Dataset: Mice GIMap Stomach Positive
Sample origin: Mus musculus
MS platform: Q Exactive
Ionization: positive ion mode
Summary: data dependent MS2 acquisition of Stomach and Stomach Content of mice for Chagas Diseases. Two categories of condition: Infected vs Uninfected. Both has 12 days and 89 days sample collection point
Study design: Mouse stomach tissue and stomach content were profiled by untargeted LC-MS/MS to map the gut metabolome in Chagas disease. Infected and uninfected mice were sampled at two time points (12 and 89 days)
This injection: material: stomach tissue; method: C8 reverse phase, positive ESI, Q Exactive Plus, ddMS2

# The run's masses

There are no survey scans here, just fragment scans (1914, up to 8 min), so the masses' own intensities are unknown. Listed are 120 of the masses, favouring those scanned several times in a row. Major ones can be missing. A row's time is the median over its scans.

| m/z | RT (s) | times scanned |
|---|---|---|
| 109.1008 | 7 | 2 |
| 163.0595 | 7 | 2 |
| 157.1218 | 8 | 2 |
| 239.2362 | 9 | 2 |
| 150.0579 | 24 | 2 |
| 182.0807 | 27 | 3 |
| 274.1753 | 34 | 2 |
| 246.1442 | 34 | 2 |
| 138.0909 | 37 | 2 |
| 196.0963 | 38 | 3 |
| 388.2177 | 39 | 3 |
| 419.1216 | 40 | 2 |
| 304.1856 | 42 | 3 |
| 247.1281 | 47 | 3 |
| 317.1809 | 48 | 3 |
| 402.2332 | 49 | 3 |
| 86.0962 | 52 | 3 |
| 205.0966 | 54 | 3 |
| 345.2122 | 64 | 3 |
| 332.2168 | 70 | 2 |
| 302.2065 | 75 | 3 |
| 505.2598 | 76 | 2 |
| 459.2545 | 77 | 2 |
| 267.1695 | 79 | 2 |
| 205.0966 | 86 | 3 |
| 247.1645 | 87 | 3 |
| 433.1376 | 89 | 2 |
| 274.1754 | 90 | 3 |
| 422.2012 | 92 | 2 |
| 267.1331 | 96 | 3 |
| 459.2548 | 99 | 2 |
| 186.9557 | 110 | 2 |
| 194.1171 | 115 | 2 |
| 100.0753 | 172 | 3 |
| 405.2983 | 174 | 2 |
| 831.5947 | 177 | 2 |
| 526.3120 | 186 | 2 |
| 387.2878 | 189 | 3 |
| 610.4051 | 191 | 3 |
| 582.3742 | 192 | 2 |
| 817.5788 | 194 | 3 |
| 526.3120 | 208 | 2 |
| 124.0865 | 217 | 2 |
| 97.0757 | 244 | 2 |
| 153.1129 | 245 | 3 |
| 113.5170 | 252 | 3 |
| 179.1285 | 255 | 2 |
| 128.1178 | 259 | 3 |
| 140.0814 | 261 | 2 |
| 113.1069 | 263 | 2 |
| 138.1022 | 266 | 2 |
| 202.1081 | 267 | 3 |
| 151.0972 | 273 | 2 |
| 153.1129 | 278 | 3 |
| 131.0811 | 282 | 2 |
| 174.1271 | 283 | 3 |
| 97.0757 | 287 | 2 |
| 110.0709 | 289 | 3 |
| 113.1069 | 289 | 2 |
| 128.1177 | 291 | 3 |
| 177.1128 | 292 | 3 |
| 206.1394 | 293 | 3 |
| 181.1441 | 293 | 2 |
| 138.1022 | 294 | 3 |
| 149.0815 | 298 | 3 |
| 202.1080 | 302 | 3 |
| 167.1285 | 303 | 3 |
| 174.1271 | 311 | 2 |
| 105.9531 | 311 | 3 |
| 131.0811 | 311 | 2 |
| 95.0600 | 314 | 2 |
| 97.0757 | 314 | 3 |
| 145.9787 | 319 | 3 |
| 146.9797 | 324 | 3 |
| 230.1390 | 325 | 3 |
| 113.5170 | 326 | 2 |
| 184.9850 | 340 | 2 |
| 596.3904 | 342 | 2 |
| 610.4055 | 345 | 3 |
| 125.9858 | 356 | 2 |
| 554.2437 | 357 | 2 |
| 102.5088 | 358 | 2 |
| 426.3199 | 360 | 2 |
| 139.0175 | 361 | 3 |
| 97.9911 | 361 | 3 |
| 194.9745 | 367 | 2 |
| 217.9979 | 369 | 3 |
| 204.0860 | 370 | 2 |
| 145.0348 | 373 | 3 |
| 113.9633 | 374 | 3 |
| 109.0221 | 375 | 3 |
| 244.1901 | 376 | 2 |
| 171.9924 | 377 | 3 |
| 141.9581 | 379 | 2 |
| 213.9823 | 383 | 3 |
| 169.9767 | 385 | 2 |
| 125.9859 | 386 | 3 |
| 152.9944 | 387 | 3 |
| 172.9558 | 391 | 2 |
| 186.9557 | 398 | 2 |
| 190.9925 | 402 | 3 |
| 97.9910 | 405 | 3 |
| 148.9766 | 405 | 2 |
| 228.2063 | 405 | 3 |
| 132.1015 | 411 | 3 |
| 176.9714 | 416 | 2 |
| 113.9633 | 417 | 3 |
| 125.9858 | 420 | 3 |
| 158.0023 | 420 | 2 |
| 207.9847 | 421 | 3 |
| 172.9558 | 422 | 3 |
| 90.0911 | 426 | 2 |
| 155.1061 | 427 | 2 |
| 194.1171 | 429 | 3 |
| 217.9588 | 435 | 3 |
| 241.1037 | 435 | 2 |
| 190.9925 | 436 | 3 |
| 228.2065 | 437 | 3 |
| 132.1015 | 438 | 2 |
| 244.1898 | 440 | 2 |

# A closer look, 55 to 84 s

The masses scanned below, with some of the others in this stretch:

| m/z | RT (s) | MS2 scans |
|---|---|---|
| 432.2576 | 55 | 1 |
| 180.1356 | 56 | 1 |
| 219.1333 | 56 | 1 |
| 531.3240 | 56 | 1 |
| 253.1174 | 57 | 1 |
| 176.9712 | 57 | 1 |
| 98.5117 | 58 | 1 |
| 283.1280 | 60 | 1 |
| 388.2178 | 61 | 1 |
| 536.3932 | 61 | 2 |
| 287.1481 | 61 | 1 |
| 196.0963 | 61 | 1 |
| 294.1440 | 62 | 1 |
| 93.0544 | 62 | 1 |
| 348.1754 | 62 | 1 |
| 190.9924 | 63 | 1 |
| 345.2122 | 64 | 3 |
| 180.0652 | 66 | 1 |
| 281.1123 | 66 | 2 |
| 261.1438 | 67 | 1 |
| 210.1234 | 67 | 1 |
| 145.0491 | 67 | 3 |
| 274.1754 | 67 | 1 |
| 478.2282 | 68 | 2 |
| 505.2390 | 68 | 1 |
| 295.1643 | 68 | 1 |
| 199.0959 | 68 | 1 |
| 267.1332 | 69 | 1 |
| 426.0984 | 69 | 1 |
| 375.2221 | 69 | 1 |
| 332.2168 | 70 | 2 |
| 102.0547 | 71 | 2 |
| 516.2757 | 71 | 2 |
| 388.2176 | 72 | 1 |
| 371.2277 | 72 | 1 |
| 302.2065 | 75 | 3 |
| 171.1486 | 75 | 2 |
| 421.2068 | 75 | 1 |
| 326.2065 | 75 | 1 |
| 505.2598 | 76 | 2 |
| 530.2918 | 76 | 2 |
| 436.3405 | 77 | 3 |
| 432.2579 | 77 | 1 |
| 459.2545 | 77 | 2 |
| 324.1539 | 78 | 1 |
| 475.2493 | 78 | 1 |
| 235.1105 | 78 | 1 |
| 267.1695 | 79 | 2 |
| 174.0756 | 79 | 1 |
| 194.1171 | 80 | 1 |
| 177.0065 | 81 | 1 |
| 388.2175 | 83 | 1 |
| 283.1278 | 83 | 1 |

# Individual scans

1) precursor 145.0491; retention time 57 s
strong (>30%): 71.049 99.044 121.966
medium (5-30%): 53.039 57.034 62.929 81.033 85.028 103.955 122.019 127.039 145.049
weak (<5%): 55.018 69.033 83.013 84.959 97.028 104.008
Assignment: Composition C6H9O4+; not identified further. Estimated probability 0.99.
Peak assignments: 53.039 C4H5+; 55.018 C3H3O+; 57.034 C3H5O+; 71.049 C4H7O+; 81.033 C5H5O+; 85.028 C4H5O2+; 99.044 C5H7O2+; 127.039 C6H7O3+; 145.049 C6H9O4+ (precursor)

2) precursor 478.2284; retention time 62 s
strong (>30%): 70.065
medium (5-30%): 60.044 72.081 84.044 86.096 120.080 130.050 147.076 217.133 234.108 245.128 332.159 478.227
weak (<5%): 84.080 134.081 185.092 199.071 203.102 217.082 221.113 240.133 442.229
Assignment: C22H32N5O7+; most likely C22H31N5O7 as [M+H]+. No structure assigned. Estimated probability 0.98. Class: Polypeptides.
Peak assignments: 60.044 C2H6NO+; 70.065 C4H8N+; 72.081 C4H10N+; 84.044 C4H6NO+; 84.080 C5H10N+; 86.096 C5H12N+; 120.080 C8H10N+; 130.050 C5H8NO3+; 134.081 C5H12NO3+; 147.076 C5H11N2O3+; 203.102 C8H15N2O4+; 217.133 C13H17N2O+; 234.108 C8H16N3O5+; 240.133 C11H18N3O3+; 245.128 C14H17N2O2+; 332.159 C17H22N3O4+; 478.227 C22H32N5O7+ (precursor)
Candidates for C22H31N5O7 [M+H]+, with the chance of each: NC(=O)CCC(NC(=O)C(CO)NC(=O)C(Cc1ccccc1)NC(=O)C1CCCN1)C(=O)O (in silico): 0.13; something else: 0.87

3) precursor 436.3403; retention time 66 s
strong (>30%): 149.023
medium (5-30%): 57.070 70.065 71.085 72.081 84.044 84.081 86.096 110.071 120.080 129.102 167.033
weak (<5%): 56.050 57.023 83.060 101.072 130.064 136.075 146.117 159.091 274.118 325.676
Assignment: Composition C26H46NO4+; not identified further. Estimated probability 0.99. Class: Benzene and substituted derivatives.
Peak assignments: 57.070 C4H9+; 71.085 C5H11+; 149.023 C8H5O3+; 167.033 C8H7O4+

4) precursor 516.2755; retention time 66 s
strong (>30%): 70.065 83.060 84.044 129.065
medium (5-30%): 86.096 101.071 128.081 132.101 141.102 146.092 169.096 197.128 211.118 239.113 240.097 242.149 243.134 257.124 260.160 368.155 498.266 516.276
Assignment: C21H38N7O8+; most likely C21H37N7O8 as [M+H]+. No structure assigned. Estimated probability 0.94. Class: Polypeptides.
Peak assignments: 70.065 C4H8N+; 83.060 C4H7N2+; 84.044 C4H6NO+; 86.096 C5H12N+; 101.071 C4H9N2O+; 128.081 C5H10N3O+; 129.065 C5H9N2O2+; 132.101 C6H14NO2+; 141.102 C7H13N2O+; 146.092 C5H12N3O2+; 169.096 C8H13N2O2+; 197.128 C10H17N2O2+; 211.118 C9H15N4O2+; 239.113 C10H15N4O3+; 240.097 C10H14N3O4+; 242.149 C11H20N3O3+; 243.134 C11H19N2O4+; 257.124 C10H17N4O4+; 260.160 C11H22N3O4+; 368.155 C15H22N5O6+; 498.266 C21H36N7O7+; 516.276 C21H38N7O8+ (precursor)
Candidates for C21H37N7O8 [M+H]+, with the chance of each: CC(C)CC(NC(=O)C(CCC(N)=O)NC(=O)C(CCC(N)=O)NC(=O)C(N)CCC(N)=O)C(=O)O (in silico): 0.07; CCC(C)C(NC(=O)C(CCC(N)=O)NC(=O)C(CCC(N)=O)NC(=O)C(N)CCC(N)=O)C(=O)O (in silico): 0.05; something else: 0.88

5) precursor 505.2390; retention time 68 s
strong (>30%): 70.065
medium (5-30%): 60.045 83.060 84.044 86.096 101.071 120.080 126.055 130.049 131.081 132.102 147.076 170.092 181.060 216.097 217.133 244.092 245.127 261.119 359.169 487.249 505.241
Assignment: C23H33N6O7+; most likely C23H32N6O7 as [M+H]+. No structure assigned. Estimated probability 0.97.
Peak assignments: 60.045 C2H6NO+; 70.065 C4H8N+; 83.060 C4H7N2+; 84.044 C4H6NO+; 86.096 C5H12N+; 101.071 C4H9N2O+; 120.080 C8H10N+; 126.055 C6H8NO2+; 130.049 C5H8NO3+; 131.081 C5H11N2O2+; 132.102 C6H14NO2+; 147.076 C5H11N2O3+; 170.092 C7H12N3O2+; 181.060 C8H9N2O3+; 216.097 C8H14N3O4+; 217.133 C13H17N2O+; 244.092 C9H14N3O5+; 245.127 C14H17N2O2+; 261.119 C9H17N4O5+; 359.169 C18H23N4O4+; 505.241 C23H33N6O7+ (precursor)
Candidates for C23H32N6O7 [M+H]+, with the chance of each: NC(=O)CCC(NC(=O)C(CC(N)=O)NC(=O)C(Cc1ccccc1)NC(=O)C1CCCN1)C(=O)O (in silico): 0.19; something else: 0.81

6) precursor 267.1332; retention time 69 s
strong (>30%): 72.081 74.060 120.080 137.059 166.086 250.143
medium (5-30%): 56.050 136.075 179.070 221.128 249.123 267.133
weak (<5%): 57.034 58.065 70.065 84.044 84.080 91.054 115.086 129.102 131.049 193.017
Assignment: Formula C13H18N2O4, ion [M+H]+. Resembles H-Thr-Phe-OH (CC(O)C(N)C(=O)NC(Cc1ccccc1)C(=O)O) but not peak for peak; possibly an isomer. (Organic acids and derivatives / Carboxylic acids and derivatives).
Peak assignments: 56.050 C3H6N+; 57.034 C3H5O+; 58.065 C3H8N+; 70.065 C4H8N+; 72.081 C4H10N+; 74.060 C3H8NO+; 84.044 C4H6NO+; 84.080 C5H10N+; 91.054 C7H7+; 120.080 C8H10N+; 129.102 C6H13N2O+; 131.049 C9H7O+; 136.075 C8H10NO+; 137.059 C8H9O2+; 166.086 C9H12NO2+; 179.070 C10H11O3+; 221.128 C12H17N2O2+; 249.123 C13H17N2O3+; 267.133 C13H19N2O4+ (precursor)

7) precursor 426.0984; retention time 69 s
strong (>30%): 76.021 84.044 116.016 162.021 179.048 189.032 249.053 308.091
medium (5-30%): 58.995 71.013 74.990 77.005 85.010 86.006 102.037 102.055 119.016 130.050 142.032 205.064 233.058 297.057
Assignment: C14H24N3O8S2+; most likely C14H23N3O8S2 as [M+H]+. No structure assigned. Estimated probability 0.91.
Peak assignments: 58.995 C2H3S+; 71.013 C3H3O2+; 74.990 C2H3OS+; 76.021 C2H6NS+; 77.005 C2H5OS+; 84.044 C4H6NO+; 85.010 C4H5S+; 86.006 C3H4NS+; 102.037 C4H8NS+; 102.055 C4H8NO2+; 116.016 C4H6NOS+; 119.016 C4H7O2S+; 130.050 C5H8NO3+; 142.032 C6H8NOS+; 162.021 C5H8NO3S+; 205.064 C7H13N2O3S+; 233.058 C8H13N2O4S+; 249.053 C8H13N2O5S+; 297.057 C9H17N2O5S2+; 308.091 C10H18N3O6S+
Candidates for C14H23N3O8S2 [M+H]+, with the chance of each: CSC(CC(=O)O)SCC(NC(=O)CCC(N)C(=O)O)C(=O)NCC(=O)O (in silico): 0.22; something else: 0.78

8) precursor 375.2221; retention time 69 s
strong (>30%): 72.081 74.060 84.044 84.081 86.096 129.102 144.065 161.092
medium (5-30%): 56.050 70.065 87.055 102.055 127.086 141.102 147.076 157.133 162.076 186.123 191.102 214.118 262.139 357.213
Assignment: C16H31N4O6+; most likely C16H30N4O6 as [M+H]+. No structure assigned. Estimated probability 0.95.
Peak assignments: 56.050 C3H6N+; 70.065 C4H8N+; 72.081 C4H10N+; 74.060 C3H8NO+; 84.044 C4H6NO+; 84.081 C5H10N+; 86.096 C5H12N+; 87.055 C3H7N2O+; 102.055 C4H8NO2+; 127.086 C6H11N2O+; 129.102 C6H13N2O+; 141.102 C7H13N2O+; 144.065 C6H10NO3+; 147.076 C5H11N2O3+; 157.133 C8H17N2O+; 161.092 C6H13N2O3+; 162.076 C6H12NO4+; 186.123 C8H16N3O2+; 191.102 C7H15N2O4+; 214.118 C9H16N3O3+; 262.139 C10H20N3O5+; 357.213 C16H29N4O5+

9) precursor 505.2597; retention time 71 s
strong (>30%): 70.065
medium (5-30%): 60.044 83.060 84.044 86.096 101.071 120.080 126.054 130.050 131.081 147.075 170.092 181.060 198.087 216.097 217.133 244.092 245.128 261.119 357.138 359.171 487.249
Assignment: C20H37N6O9+; most likely C20H36N6O9 as [M+H]+. No structure assigned. Estimated probability 0.95.
Peak assignments: 60.044 C2H6NO+; 70.065 C4H8N+; 83.060 C4H7N2+; 84.044 C4H6NO+; 86.096 C5H12N+; 101.071 C4H9N2O+; 120.080 C8H10N+; 126.054 C6H8NO2+; 130.050 C5H8NO3+; 131.081 C5H11N2O2+; 147.075 C5H11N2O3+; 170.092 C7H12N3O2+; 181.060 C8H9N2O3+; 198.087 C8H12N3O3+; 216.097 C8H14N3O4+; 217.133 C13H17N2O+; 244.092 C9H14N3O5+; 245.128 C14H17N2O2+; 261.119 C9H17N4O5+; 357.138 C14H21N4O7+; 359.171 C18H23N4O4+; 487.249 C20H35N6O8+
Candidates for C20H36N6O9 [M+H]+, with the chance of each: CC(C)CC(NC(=O)C(C)NC(=O)C(CO)NC(=O)C(CO)NC(=O)C(N)CCC(N)=O)C(=O)O (in silico): 0.15; something else: 0.85

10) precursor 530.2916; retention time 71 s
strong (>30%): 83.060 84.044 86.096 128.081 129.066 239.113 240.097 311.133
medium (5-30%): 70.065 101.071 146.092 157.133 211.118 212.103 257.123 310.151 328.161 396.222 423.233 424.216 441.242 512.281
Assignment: C22H40N7O8+; most likely C22H39N7O8 as [M+H]+. No structure assigned. Estimated probability 0.98. Class: Polypeptides.
Peak assignments: 70.065 C4H8N+; 83.060 C4H7N2+; 84.044 C4H6NO+; 86.096 C5H12N+; 101.071 C4H9N2O+; 128.081 C5H10N3O+; 129.066 C5H9N2O2+; 146.092 C5H12N3O2+; 157.133 C8H17N2O+; 211.118 C9H15N4O2+; 212.103 C9H14N3O3+; 239.113 C10H15N4O3+; 240.097 C10H14N3O4+; 310.151 C15H22N2O5+•; 311.133 C13H19N4O5+; 328.161 C13H22N5O5+; 396.222 C18H30N5O5+; 423.233 C19H31N6O5+; 424.216 C19H30N5O6+; 512.281 C22H38N7O7+

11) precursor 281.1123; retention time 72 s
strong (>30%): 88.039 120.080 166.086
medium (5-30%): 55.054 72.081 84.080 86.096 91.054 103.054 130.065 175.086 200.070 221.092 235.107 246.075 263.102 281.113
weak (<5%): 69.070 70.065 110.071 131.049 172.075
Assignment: [M+H]+ of C13H16N2O5. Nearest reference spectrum Asp-Phe, NC(CC(=O)O)C(=O)NC(Cc1ccccc1)C(=O)O; the fit is partial, so an isomer is as likely. Belongs to Organic acids and derivatives > Carboxylic acids and derivatives.
Peak assignments: 88.039 C3H6NO2+; 91.054 C7H7+; 103.054 C8H7+; 120.080 C8H10N+; 130.065 C9H8N+; 131.049 C9H7O+; 166.086 C9H12NO2+; 172.075 C11H10NO+; 175.086 C10H11N2O+; 200.070 C12H10NO2+; 221.092 C11H13N2O3+; 235.107 C12H15N2O3+; 246.075 C13H12NO4+; 263.102 C13H15N2O4+; 281.113 C13H17N2O5+ (precursor)

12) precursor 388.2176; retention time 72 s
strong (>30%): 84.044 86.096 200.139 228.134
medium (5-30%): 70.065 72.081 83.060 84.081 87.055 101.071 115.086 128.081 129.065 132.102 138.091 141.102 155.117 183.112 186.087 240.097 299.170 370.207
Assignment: C16H30N5O6+; most likely C16H29N5O6 as [M+H]+. No structure assigned. Estimated probability 0.99.
Peak assignments: 70.065 C4H8N+; 72.081 C4H10N+; 83.060 C4H7N2+; 84.044 C4H6NO+; 84.081 C5H10N+; 86.096 C5H12N+; 87.055 C3H7N2O+; 101.071 C4H9N2O+; 115.086 C5H11N2O+; 128.081 C5H10N3O+; 129.065 C5H9N2O2+; 132.102 C6H14NO2+; 138.091 C8H12NO+; 141.102 C7H13N2O+; 155.117 C8H15N2O+; 183.112 C9H15N2O2+; 186.087 C7H12N3O3+; 200.139 C9H18N3O2+; 228.134 C10H18N3O3+; 240.097 C10H14N3O4+; 299.170 C13H23N4O4+; 370.207 C16H28N5O5+

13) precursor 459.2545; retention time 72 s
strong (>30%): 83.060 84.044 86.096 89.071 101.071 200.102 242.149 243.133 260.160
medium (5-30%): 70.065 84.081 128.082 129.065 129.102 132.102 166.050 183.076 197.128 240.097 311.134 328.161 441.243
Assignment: C19H35N6O7+; most likely C19H34N6O7 as [M+H]+. No structure assigned. Estimated probability 0.99. Class: Polypeptides.
Peak assignments: 70.065 C4H8N+; 83.060 C4H7N2+; 84.044 C4H6NO+; 84.081 C5H10N+; 86.096 C5H12N+; 89.071 C3H9N2O+; 101.071 C4H9N2O+; 128.082 C5H10N3O+; 129.065 C5H9N2O2+; 129.102 C6H13N2O+; 132.102 C6H14NO2+; 166.050 C8H8NO3+; 183.076 C8H11N2O3+; 197.128 C10H17N2O2+; 200.102 C8H14N3O3+; 240.097 C10H14N3O4+; 242.149 C11H20N3O3+; 243.133 C11H19N2O4+; 260.160 C11H22N3O4+; 311.134 C13H19N4O5+; 328.161 C13H22N5O5+; 441.243 C19H33N6O6+
Candidates for C19H34N6O7 [M+H]+, with the chance of each: CC(C)CC(NC(=O)C(CCC(N)=O)NC(=O)C(CCC(N)=O)NC(=O)C(C)N)C(=O)O (in silico): 0.15; CCC(C)C(NC(=O)C(CCC(N)=O)NC(=O)C(CCC(N)=O)NC(=O)C(C)N)C(=O)O (in silico): 0.05; something else: 0.80

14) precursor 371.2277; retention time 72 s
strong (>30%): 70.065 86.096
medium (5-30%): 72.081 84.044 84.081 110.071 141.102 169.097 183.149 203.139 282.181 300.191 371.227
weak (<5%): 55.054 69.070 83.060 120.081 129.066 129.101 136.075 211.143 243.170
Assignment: C17H31N4O5+; most likely C17H30N4O5 as [M+H]+. No structure assigned. Estimated probability 1.00. Class: Polypeptides.
Peak assignments: 70.065 C4H8N+; 72.081 C4H10N+; 84.044 C4H6NO+; 84.081 C5H10N+; 86.096 C5H12N+; 110.071 C5H8N3+; 141.102 C7H13N2O+; 169.097 C8H13N2O2+; 183.149 C10H19N2O+; 203.139 C9H19N2O3+; 211.143 C11H19N2O2+; 282.181 C14H24N3O3+; 300.191 C14H26N3O4+; 371.227 C17H31N4O5+ (precursor)
Candidates for C17H30N4O5 [M+H]+, with the chance of each: CCC(C)C(NC(=O)C1CCCN1C(=O)C(C)N)C(=O)NC(C)C(=O)O (in silico): 0.19; something else: 0.81

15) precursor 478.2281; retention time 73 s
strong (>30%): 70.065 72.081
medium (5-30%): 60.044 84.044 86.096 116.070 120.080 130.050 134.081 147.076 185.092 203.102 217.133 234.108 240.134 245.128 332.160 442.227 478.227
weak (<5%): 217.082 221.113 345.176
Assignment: C22H32N5O7+; most likely C22H31N5O7 as [M+H]+. No structure assigned. Estimated probability 0.98.
Peak assignments: 60.044 C2H6NO+; 70.065 C4H8N+; 72.081 C4H10N+; 84.044 C4H6NO+; 86.096 C5H12N+; 116.070 C5H10NO2+; 120.080 C8H10N+; 130.050 C5H8NO3+; 134.081 C5H12NO3+; 147.076 C5H11N2O3+; 185.092 C8H13N2O3+; 203.102 C8H15N2O4+; 217.082 C8H13N2O5+; 217.133 C13H17N2O+; 221.113 C8H17N2O5+; 234.108 C8H16N3O5+; 240.134 C11H18N3O3+; 245.128 C14H17N2O2+; 332.160 C17H22N3O4+; 345.176 C14H25N4O6+; 478.227 C22H32N5O7+ (precursor)
Candidates for C22H31N5O7 [M+H]+, with the chance of each: NC(=O)CCC(NC(=O)C(CO)NC(=O)C(Cc1ccccc1)NC(=O)C1CCCN1)C(=O)O (in silico): 0.13; something else: 0.87

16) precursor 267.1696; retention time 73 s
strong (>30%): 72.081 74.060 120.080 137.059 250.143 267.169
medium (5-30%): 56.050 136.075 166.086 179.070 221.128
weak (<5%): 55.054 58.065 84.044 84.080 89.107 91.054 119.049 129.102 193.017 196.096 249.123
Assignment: Composition C14H23N2O3+; not identified further. Estimated probability 0.99. Class: Phenols.
Peak assignments: 56.050 C3H6N+; 72.081 C4H10N+; 74.060 C3H8NO+; 120.080 C8H10N+; 136.075 C8H10NO+; 137.059 C8H9O2+; 166.086 C9H12NO2+; 179.070 C10H11O3+; 221.128 C12H17N2O2+; 250.143 C14H20NO3+; 267.169 C14H23N2O3+ (precursor)

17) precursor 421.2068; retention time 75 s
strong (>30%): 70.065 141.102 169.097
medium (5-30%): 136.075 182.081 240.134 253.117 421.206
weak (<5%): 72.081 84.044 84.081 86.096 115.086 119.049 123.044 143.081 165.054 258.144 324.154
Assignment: C20H29N4O6+; most likely C20H28N4O6 as [M+H]+. No structure assigned. Estimated probability 1.00. Class: Polypeptides.
Peak assignments: 70.065 C4H8N+; 115.086 C5H11N2O+; 136.075 C8H10NO+; 141.102 C7H13N2O+; 165.054 C9H9O3+; 169.097 C8H13N2O2+; 182.081 C9H12NO3+; 240.134 C11H18N3O3+; 253.117 C12H17N2O4+; 421.206 C20H29N4O6+ (precursor)
Candidates for C20H28N4O6 [M+H]+, with the chance of each: CC(NC(=O)C(C)NC(=O)C1CCCN1)C(=O)NC(Cc1ccc(O)cc1)C(=O)O (in silico): 0.22; something else: 0.78

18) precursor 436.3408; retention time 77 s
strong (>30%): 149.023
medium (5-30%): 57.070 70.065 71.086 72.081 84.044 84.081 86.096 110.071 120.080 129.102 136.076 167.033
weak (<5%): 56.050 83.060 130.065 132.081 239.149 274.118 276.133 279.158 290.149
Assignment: Composition C26H46NO4+; not identified further. Estimated probability 0.99. Class: Benzene and substituted derivatives.
Peak assignments: 57.070 C4H9+; 71.086 C5H11+; 149.023 C8H5O3+; 167.033 C8H7O4+

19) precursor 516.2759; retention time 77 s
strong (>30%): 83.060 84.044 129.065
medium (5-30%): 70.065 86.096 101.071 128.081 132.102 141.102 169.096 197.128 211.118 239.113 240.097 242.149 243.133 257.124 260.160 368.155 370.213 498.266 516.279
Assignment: C21H38N7O8+; most likely C21H37N7O8 as [M+H]+. No structure assigned. Estimated probability 0.94. Class: Polypeptides.
Peak assignments: 70.065 C4H8N+; 83.060 C4H7N2+; 84.044 C4H6NO+; 86.096 C5H12N+; 101.071 C4H9N2O+; 128.081 C5H10N3O+; 129.065 C5H9N2O2+; 132.102 C6H14NO2+; 141.102 C7H13N2O+; 169.096 C8H13N2O2+; 197.128 C10H17N2O2+; 211.118 C9H15N4O2+; 239.113 C10H15N4O3+; 240.097 C10H14N3O4+; 242.149 C11H20N3O3+; 243.133 C11H19N2O4+; 257.124 C10H17N4O4+; 260.160 C11H22N3O4+; 368.155 C15H22N5O6+; 498.266 C21H36N7O7+; 516.279 C21H38N7O8+ (precursor)
Candidates for C21H37N7O8 [M+H]+, with the chance of each: CC(C)CC(NC(=O)C(CCC(N)=O)NC(=O)C(CCC(N)=O)NC(=O)C(N)CCC(N)=O)C(=O)O (in silico): 0.07; CCC(C)C(NC(=O)C(CCC(N)=O)NC(=O)C(CCC(N)=O)NC(=O)C(N)CCC(N)=O)C(=O)O (in silico): 0.05; something else: 0.88

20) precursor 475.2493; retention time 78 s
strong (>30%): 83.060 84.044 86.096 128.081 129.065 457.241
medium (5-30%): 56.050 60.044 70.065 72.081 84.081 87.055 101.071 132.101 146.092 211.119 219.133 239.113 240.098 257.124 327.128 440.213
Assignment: C19H35N6O8+; most likely C19H34N6O8 as [M+H]+. No structure assigned. Estimated probability 0.99.
Peak assignments: 56.050 C3H6N+; 60.044 C2H6NO+; 70.065 C4H8N+; 72.081 C4H10N+; 83.060 C4H7N2+; 84.044 C4H6NO+; 84.081 C5H10N+; 86.096 C5H12N+; 87.055 C3H7N2O+; 101.071 C4H9N2O+; 128.081 C5H10N3O+; 129.065 C5H9N2O2+; 132.101 C6H14NO2+; 146.092 C5H12N3O2+; 211.119 C9H15N4O2+; 219.133 C9H19N2O4+; 239.113 C10H15N4O3+; 240.098 C10H14N3O4+; 257.124 C10H17N4O4+; 327.128 C13H19N4O6+; 440.213 C19H30N5O7+; 457.241 C19H33N6O7+
Candidates for C19H34N6O8 [M+H]+, with the chance of each: CC(C)CC(NC(=O)C(CO)NC(=O)C(CCC(N)=O)NC(=O)C(N)CCC(N)=O)C(=O)O (in silico): 0.11; CCC(C)C(NC(=O)C(CO)NC(=O)C(CCC(N)=O)NC(=O)C(N)CCC(N)=O)C(=O)O (in silico): 0.06; something else: 0.83

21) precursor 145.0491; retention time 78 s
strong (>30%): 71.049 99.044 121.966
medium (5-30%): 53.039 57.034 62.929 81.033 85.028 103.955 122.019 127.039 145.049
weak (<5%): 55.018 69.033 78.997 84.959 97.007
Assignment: Composition C6H9O4+; not identified further. Possibly formed in the source. Estimated probability 0.99.
Peak assignments: 53.039 C4H5+; 57.034 C3H5O+; 71.049 C4H7O+; 81.033 C5H5O+; 85.028 C4H5O2+; 99.044 C5H7O2+; 127.039 C6H7O3+; 145.049 C6H9O4+ (precursor)

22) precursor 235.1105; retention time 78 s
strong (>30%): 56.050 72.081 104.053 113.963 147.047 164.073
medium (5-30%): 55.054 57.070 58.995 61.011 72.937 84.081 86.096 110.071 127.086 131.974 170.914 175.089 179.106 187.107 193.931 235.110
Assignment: C9H19N2O3S+; most likely C9H18N2O3S as [M+H]+. No structure assigned. Estimated probability 0.97. Class: Carboxylic acids and derivatives.
Peak assignments: 55.054 C4H7+; 56.050 C3H6N+; 57.070 C4H9+; 58.995 C2H3S+; 61.011 C2H5S+; 72.081 C4H10N+; 84.081 C5H10N+; 86.096 C5H12N+; 104.053 C4H10NS+; 113.963 C3NO2S+; 127.086 C6H11N2O+; 147.047 C6H11O2S+; 164.073 C6H14NO2S+; 175.089 C7H15N2OS+; 187.107 C8H15N2O3+; 235.110 C9H19N2O3S+ (precursor)

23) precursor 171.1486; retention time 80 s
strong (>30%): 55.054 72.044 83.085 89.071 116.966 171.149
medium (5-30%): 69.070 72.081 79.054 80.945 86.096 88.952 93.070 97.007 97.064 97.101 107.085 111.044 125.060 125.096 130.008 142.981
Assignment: C9H19N2O+; most likely C9H18N2O as [M+H]+. No structure assigned. Estimated probability 0.98.
Peak assignments: 55.054 C4H7+; 69.070 C5H9+; 72.044 C3H6NO+; 72.081 C4H10N+; 79.054 C6H7+; 83.085 C6H11+; 86.096 C5H12N+; 89.071 C3H9N2O+; 93.070 C7H9+; 97.064 C6H9O+; 97.101 C7H13+; 107.085 C8H11+; 125.096 C8H13O+; 171.149 C9H19N2O+ (precursor)
Candidates for C9H18N2O [M+H]+, with the chance of each: 3-Cyclohexyl-1,1-dimethylurea, CN(C)C(=O)NC1CCCCC1: 0.24; something else: 0.76

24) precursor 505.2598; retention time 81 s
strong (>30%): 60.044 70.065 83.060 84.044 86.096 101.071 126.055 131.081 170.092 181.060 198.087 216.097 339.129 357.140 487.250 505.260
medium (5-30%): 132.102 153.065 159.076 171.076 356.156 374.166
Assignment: C20H37N6O9+; most likely C20H36N6O9 as [M+H]+. No structure assigned. Estimated probability 0.98.
Peak assignments: 60.044 C2H6NO+; 70.065 C4H8N+; 83.060 C4H7N2+; 84.044 C4H6NO+; 86.096 C5H12N+; 101.071 C4H9N2O+; 126.055 C6H8NO2+; 131.081 C5H11N2O2+; 132.102 C6H14NO2+; 153.065 C7H9N2O2+; 159.076 C6H11N2O3+; 170.092 C7H12N3O2+; 171.076 C7H11N2O3+; 181.060 C8H9N2O3+; 198.087 C8H12N3O3+; 216.097 C8H14N3O4+; 339.129 C16H21NO7+•; 356.156 C14H22N5O6+; 357.140 C14H21N4O7+; 374.166 C14H24N5O7+; 487.250 C20H35N6O8+; 505.260 C20H37N6O9+ (precursor)
Candidates for C20H36N6O9 [M+H]+, with the chance of each: CC(C)CC(NC(=O)C(C)NC(=O)C(CO)NC(=O)C(CO)NC(=O)C(N)CCC(N)=O)C(=O)O (in silico): 0.15; something else: 0.85

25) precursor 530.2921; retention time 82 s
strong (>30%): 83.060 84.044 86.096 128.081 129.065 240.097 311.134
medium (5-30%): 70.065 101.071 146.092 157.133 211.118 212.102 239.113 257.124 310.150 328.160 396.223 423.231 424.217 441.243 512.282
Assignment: C22H40N7O8+; most likely C22H39N7O8 as [M+H]+. No structure assigned. Estimated probability 0.98. Class: Polypeptides.
Peak assignments: 70.065 C4H8N+; 83.060 C4H7N2+; 84.044 C4H6NO+; 86.096 C5H12N+; 101.071 C4H9N2O+; 128.081 C5H10N3O+; 129.065 C5H9N2O2+; 146.092 C5H12N3O2+; 157.133 C8H17N2O+; 212.102 C9H14N3O3+; 239.113 C10H15N4O3+; 240.097 C10H14N3O4+; 257.124 C10H17N4O4+; 311.134 C13H19N4O5+; 328.160 C13H22N5O5+; 396.223 C18H30N5O5+; 424.217 C19H30N5O6+; 441.243 C19H33N6O6+; 512.282 C22H38N7O7+

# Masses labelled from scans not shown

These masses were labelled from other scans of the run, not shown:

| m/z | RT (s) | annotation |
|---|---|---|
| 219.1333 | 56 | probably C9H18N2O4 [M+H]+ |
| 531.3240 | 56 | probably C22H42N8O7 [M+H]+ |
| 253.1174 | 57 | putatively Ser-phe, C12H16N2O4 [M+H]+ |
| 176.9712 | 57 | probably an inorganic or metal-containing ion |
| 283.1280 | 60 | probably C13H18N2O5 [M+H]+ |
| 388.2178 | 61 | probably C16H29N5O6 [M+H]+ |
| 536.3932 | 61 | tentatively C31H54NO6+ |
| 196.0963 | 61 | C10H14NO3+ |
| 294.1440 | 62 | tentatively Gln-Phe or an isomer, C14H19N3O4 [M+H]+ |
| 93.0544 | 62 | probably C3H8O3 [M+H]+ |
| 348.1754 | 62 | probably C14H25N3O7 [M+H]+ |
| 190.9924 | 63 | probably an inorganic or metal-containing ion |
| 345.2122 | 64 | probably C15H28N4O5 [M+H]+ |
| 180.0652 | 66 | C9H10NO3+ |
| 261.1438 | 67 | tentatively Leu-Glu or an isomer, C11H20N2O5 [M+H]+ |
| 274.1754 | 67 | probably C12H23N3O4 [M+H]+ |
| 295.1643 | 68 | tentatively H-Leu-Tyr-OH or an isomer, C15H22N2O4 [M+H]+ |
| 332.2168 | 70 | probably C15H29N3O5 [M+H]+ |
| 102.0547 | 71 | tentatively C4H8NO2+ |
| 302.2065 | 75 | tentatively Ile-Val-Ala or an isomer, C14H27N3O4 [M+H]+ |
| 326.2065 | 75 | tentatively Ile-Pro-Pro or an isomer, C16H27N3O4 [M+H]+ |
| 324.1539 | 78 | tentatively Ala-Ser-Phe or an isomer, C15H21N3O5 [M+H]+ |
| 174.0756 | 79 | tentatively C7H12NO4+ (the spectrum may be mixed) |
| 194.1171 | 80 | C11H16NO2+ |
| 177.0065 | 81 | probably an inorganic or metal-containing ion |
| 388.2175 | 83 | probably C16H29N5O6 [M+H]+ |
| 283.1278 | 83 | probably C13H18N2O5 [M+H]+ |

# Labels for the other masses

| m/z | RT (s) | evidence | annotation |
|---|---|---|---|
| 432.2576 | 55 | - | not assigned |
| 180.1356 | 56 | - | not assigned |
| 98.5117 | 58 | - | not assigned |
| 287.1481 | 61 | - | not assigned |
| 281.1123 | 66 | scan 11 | tentatively Asp-Phe or an isomer, C13H16N2O5 [M+H]+ |
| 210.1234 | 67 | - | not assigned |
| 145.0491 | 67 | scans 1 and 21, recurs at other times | C6H9O4+ (perhaps background, or a peak's tail) |
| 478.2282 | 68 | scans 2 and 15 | probably C22H31N5O7 [M+H]+ |
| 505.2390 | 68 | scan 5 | probably C23H32N6O7 [M+H]+ |
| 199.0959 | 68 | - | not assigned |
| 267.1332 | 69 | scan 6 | tentatively H-Thr-Phe-OH or an isomer, C13H18N2O4 [M+H]+ |
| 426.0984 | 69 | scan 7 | probably C14H23N3O8S2 [M+H]+ |
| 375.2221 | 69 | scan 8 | probably C16H30N4O6 [M+H]+ |
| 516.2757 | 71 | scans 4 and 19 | probably C21H37N7O8 [M+H]+ |
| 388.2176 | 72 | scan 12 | probably C16H29N5O6 [M+H]+ |
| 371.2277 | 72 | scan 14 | probably C17H30N4O5 [M+H]+ |
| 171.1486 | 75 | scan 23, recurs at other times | probably C9H18N2O [M+H]+ (perhaps background, or a peak's tail) |
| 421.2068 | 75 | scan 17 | probably C20H28N4O6 [M+H]+ |
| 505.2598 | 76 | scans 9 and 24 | probably C20H36N6O9 [M+H]+ |
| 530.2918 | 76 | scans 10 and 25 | probably C22H39N7O8 [M+H]+ |
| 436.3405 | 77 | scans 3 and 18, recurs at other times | C26H46NO4+ (perhaps background, or a peak's tail) |
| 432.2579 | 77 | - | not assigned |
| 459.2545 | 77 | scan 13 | probably C19H34N6O7 [M+H]+ |
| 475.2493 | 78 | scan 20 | probably C19H34N6O8 [M+H]+ |
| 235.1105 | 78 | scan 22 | probably C9H18N2O3S [M+H]+ |
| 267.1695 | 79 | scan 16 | C14H23N2O3+ |